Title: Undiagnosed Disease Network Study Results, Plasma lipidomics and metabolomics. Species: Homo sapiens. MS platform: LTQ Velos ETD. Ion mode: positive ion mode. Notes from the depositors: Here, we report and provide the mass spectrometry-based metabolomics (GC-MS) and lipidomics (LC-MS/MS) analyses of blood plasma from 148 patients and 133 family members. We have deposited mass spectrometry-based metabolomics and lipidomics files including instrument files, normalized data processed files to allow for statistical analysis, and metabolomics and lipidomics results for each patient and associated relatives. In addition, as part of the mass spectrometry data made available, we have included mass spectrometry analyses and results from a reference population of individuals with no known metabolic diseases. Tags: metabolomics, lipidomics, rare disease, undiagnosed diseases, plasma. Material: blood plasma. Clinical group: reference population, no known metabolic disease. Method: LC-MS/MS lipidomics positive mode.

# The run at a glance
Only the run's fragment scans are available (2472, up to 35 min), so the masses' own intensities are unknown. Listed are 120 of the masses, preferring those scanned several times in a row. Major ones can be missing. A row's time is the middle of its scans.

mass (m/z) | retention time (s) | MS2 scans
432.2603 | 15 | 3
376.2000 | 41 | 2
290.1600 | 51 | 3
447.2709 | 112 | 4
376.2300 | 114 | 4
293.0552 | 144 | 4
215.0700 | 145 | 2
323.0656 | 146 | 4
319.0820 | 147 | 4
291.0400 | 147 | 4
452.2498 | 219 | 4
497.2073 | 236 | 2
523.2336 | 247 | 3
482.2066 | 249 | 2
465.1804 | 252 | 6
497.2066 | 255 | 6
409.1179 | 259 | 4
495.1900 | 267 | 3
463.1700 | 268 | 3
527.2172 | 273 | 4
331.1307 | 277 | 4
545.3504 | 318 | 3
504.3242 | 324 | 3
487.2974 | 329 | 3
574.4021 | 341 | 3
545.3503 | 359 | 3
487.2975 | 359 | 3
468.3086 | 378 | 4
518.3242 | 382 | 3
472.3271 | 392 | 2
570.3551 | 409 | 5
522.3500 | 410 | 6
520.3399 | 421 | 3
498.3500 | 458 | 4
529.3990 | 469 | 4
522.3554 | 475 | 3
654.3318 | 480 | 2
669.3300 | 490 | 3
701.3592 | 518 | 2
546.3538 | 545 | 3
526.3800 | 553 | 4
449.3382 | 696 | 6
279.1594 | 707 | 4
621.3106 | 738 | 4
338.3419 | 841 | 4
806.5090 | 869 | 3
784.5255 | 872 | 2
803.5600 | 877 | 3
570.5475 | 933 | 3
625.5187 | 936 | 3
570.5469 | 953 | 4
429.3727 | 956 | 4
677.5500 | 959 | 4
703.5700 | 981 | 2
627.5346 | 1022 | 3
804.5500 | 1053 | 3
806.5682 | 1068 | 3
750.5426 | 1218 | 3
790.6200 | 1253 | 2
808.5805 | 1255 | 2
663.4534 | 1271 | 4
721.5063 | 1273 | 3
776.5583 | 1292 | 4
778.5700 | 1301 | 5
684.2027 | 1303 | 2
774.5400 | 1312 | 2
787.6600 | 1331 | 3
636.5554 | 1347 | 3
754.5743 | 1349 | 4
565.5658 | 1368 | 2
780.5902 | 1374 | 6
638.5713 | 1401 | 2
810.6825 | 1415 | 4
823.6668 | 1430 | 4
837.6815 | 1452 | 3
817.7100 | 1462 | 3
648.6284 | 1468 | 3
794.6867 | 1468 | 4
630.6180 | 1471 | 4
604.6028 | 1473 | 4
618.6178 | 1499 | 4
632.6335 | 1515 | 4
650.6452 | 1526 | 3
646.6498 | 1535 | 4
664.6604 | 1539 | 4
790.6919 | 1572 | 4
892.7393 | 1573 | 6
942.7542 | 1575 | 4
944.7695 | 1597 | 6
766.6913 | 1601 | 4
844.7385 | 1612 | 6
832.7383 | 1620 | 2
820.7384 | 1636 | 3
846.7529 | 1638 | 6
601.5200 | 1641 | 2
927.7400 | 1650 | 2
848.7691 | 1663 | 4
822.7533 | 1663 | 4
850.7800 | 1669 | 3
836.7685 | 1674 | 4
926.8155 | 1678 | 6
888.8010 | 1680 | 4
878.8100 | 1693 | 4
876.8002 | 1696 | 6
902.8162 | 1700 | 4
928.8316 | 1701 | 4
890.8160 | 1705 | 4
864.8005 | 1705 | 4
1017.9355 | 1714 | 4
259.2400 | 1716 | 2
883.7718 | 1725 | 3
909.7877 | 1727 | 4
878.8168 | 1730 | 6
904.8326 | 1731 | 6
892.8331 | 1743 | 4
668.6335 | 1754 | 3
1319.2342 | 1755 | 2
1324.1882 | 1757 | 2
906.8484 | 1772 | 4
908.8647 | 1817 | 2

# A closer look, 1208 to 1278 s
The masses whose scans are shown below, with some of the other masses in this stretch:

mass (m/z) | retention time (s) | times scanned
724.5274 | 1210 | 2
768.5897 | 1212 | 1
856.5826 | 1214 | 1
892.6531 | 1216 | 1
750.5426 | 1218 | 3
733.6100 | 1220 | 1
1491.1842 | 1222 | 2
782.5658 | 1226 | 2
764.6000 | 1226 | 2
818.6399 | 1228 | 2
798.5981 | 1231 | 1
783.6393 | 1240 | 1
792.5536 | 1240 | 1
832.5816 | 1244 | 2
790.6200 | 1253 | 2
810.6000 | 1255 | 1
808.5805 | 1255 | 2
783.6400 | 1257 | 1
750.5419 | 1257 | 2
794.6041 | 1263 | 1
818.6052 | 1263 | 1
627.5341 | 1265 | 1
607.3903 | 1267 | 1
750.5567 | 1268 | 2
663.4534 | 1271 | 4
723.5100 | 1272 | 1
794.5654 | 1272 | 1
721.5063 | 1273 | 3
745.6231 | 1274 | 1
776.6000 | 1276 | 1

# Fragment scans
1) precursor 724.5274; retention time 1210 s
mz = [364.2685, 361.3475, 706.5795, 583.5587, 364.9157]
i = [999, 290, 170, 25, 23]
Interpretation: Best ion formula, uncertain: C41H75NO7P+. A better scan would help confirm this.

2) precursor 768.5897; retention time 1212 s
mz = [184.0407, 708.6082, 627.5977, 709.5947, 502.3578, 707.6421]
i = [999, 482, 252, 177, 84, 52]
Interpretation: Best ion formula, uncertain: C44H83NO7P+. A better scan would help confirm this.

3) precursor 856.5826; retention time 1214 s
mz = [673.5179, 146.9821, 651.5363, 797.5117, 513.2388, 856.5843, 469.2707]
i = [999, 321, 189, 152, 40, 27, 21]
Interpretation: A weak lead: PC 40:6, C48H84NO8P, [M+Na]+. Estimated probability 0.61.
Assigned peaks: 146.9821 = C2H5NaO4P+ | 513.2388 = C27H39NaO6P+ | 651.5363 = C43H71O4+ | 797.5117 = C45H75NaO8P+ (C3H9N lost) | 856.5843 = C48H84NNaO8P+ (precursor)

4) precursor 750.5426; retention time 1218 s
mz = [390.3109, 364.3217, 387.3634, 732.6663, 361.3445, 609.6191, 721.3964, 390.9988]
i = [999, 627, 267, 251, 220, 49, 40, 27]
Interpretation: Ion formula C43H77NO7P+; adduct and structure open. A better scan would help confirm this.

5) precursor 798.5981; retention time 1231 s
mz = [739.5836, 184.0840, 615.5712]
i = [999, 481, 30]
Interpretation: Best ion formula, uncertain: C45H85NO8P+. A better scan would help confirm this.

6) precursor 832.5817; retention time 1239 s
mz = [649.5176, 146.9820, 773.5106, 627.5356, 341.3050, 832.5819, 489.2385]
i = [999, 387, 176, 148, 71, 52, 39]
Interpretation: A weak lead: PC 38:4, C46H84NO8P, [M+Na]+. Estimated probability 0.50.
Assigned peaks: 146.9820 = C2H5NaO4P+ | 341.3050 = C21H41O3+ | 773.5106 = C43H75NaO8P+ (C3H9N lost) | 832.5819 = C46H84NNaO8P+ (precursor)

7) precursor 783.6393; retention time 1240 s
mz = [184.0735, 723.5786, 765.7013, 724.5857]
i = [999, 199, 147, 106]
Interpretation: Fragments are those of a sphingomyelin. Mass fits SM 40:3;O2, C45H87N2O6P, as [M+H]+.
Assigned peaks: 184.0735 = C5H15NO4P+ | 723.5786 = C42H80N2O5P+ (C3H8O lost) | 724.5857 = C42H81N2O5P+•

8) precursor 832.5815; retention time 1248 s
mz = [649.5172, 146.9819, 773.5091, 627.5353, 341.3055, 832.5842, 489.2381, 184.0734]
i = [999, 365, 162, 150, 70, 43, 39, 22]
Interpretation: A weak lead: PC 38:4, C46H84NO8P, [M+Na]+. Estimated probability 0.50.
Assigned peaks: 146.9819 = C2H5NaO4P+ | 341.3055 = C21H41O3+ | 773.5091 = C43H75NaO8P+ (C3H9N lost) | 832.5842 = C46H84NNaO8P+ (precursor)

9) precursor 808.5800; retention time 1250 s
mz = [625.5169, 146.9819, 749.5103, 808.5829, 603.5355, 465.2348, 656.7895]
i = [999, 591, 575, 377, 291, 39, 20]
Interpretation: Best ion formula, uncertain: C44H84NNaO8P+. Estimated probability 0.64.
Assigned peaks: 146.9819 = C2H5NaO4P+ | 749.5103 = C41H75NaO8P+ (C3H9N lost) | 808.5829 = C44H84NNaO8P+ (precursor)

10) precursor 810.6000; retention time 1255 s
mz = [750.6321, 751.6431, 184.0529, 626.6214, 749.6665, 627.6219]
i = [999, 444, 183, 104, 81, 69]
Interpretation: Best ion formula, uncertain: C46H85NO8P+. Some main peaks are unassigned, so the spectrum may be mixed.

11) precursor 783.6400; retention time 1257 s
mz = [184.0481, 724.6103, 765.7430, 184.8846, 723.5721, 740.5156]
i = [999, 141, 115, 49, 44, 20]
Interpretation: Best ion formula, uncertain: C45H88N2O6P+. A better scan would help confirm this.

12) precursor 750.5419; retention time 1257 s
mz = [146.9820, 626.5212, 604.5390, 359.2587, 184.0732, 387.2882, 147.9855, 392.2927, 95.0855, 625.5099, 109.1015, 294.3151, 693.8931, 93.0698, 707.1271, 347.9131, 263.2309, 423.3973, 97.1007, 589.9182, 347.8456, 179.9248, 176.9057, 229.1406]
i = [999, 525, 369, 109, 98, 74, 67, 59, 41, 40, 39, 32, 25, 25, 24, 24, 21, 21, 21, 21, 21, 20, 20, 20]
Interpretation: Ion formula C43H77NO7P+; adduct and structure open.

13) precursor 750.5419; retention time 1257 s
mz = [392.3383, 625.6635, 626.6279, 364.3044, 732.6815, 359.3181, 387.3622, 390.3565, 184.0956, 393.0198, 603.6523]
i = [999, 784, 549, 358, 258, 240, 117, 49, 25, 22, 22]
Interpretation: Best ion formula, uncertain: C43H77NO7P+.

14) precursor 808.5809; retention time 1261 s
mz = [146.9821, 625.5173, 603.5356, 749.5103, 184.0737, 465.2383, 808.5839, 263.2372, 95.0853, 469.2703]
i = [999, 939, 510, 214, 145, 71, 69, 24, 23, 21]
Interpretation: C44H84NNaO8P+; most likely C44H84NO8P as [M+Na]+. No structure assigned. Estimated probability 0.70.
Assigned peaks: 146.9821 = C2H5NaO4P+ | 465.2383 = C23H39NaO6P+ | 749.5103 = C41H75NaO8P+ (C3H9N lost) | 808.5839 = C44H84NNaO8P+ (precursor)

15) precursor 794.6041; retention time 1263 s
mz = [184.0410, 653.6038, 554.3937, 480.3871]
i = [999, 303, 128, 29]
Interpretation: Best ion formula, uncertain: C46H85NO7P+. A better scan would help confirm this.

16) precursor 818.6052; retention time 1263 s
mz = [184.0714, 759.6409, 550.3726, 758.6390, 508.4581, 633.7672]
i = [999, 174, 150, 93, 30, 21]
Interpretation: Best ion formula, uncertain: C48H85NO7P+.

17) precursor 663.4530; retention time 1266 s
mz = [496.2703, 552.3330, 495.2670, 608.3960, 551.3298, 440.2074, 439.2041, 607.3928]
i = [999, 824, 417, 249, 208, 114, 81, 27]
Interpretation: [M+H]+ of C42H63O4P, probably Tris(2,4-di-tert-butylphenyl)phosphate, CC(C)(C)c1ccc(OP(=O)(Oc2ccc(C(C)(C)C)cc2C(C)(C)C)Oc2ccc(C(C)(C)C)cc2C(C)(C)C)c(C(C)(C)C)c1.

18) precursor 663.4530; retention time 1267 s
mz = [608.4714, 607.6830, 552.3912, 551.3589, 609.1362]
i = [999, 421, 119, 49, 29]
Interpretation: Ion formula C42H64O4P+; adduct and structure open. A better scan would help confirm this. Some main peaks are unassigned, so the spectrum may be mixed.

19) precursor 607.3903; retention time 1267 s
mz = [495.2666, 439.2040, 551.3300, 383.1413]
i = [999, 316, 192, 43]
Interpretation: C38H56O4P+; most likely C38H55O4P as [M+H]+. No structure assigned. Estimated probability 0.88.
Structure candidates for C38H55O4P [M+H]+, most likely first: CC(C)(C)c1ccc(OP(=O)(Oc2ccc(C(C)(C)C)cc2C(C)(C)C)Oc2ccc(C(C)(C)C)cc2C(C)(C)C)cc1 (in silico), p=0.16 | (2-tert-butylphenyl) bis(2,4-ditert-butylphenyl) phosphate, CC(C)(C)c1ccc(OP(=O)(Oc2ccccc2C(C)(C)C)Oc2ccc(C(C)(C)C)cc2C(C)(C)C)c(C(C)(C)C)c1, p=0.04 | not listed, p=0.80
Assigned peaks: 383.1413 = C22H24O4P+ | 439.2040 = C26H32O4P+ | 495.2666 = C30H40O4P+ | 551.3300 = C34H48O4P+ (C4H8 lost)

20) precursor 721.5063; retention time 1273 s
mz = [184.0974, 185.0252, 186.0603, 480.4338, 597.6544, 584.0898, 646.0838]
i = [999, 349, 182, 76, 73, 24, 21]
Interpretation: Best ion formula, uncertain: C38H73O12+. A better scan would help confirm this. Some main peaks are unassigned, so the spectrum may be mixed.

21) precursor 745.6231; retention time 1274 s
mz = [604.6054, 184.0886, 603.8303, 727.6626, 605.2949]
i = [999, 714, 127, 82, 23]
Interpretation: C42H86N2O6P+; most likely C42H85N2O6P as [M+H]+. No structure assigned. Estimated probability 0.81.
Assigned peaks: 604.6054 = C40H78NO2+

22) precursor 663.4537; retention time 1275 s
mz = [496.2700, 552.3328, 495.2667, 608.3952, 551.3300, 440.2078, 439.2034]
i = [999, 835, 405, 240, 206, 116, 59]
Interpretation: [M+H]+ of C42H63O4P, probably Tris(2,4-di-tert-butylphenyl)phosphate, CC(C)(C)c1ccc(OP(=O)(Oc2ccc(C(C)(C)C)cc2C(C)(C)C)Oc2ccc(C(C)(C)C)cc2C(C)(C)C)c(C(C)(C)C)c1.

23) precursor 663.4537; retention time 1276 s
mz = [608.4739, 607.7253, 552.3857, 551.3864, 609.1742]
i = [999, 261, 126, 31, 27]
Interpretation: Ion formula C42H64O4P+; adduct and structure open. A better scan would help confirm this.

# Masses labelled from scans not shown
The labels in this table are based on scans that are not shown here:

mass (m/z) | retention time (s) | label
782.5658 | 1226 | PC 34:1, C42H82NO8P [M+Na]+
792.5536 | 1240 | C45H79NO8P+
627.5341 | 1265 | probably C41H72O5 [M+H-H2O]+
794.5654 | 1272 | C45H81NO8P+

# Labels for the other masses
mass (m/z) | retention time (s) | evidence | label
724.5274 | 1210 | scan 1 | tentatively C41H75NO7P+
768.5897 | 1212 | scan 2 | tentatively C44H83NO7P+
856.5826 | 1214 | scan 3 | tentatively PC 40:6, C48H84NO8P [M+Na]+
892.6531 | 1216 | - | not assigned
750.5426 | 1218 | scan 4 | probably C43H77NO7P+
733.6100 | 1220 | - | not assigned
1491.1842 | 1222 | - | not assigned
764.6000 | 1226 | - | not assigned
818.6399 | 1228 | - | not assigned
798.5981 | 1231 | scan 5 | tentatively C45H85NO8P+
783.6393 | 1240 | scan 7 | SM 40:3;O2, C45H87N2O6P [M+H]+
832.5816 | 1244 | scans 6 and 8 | tentatively PC 38:4, C46H84NO8P [M+Na]+
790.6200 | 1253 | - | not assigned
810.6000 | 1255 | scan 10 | tentatively C46H85NO8P+ (the spectrum may be mixed)
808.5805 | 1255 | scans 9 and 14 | probably C44H84NO8P [M+Na]+
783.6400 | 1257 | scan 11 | tentatively C45H88N2O6P+
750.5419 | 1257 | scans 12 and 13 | probably C43H77NO7P+
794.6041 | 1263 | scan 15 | tentatively C46H85NO7P+
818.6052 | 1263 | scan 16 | tentatively C48H85NO7P+
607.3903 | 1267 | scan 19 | probably C38H55O4P [M+H]+
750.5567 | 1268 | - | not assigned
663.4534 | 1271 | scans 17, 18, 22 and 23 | likely Tris(2,4-di-tert-butylphenyl)phosphate, C42H63O4P [M+H]+, usually a lab contaminant
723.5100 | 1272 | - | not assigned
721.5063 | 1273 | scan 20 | tentatively C38H73O12+ (the spectrum may be mixed)
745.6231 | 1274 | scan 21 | probably C42H85N2O6P [M+H]+
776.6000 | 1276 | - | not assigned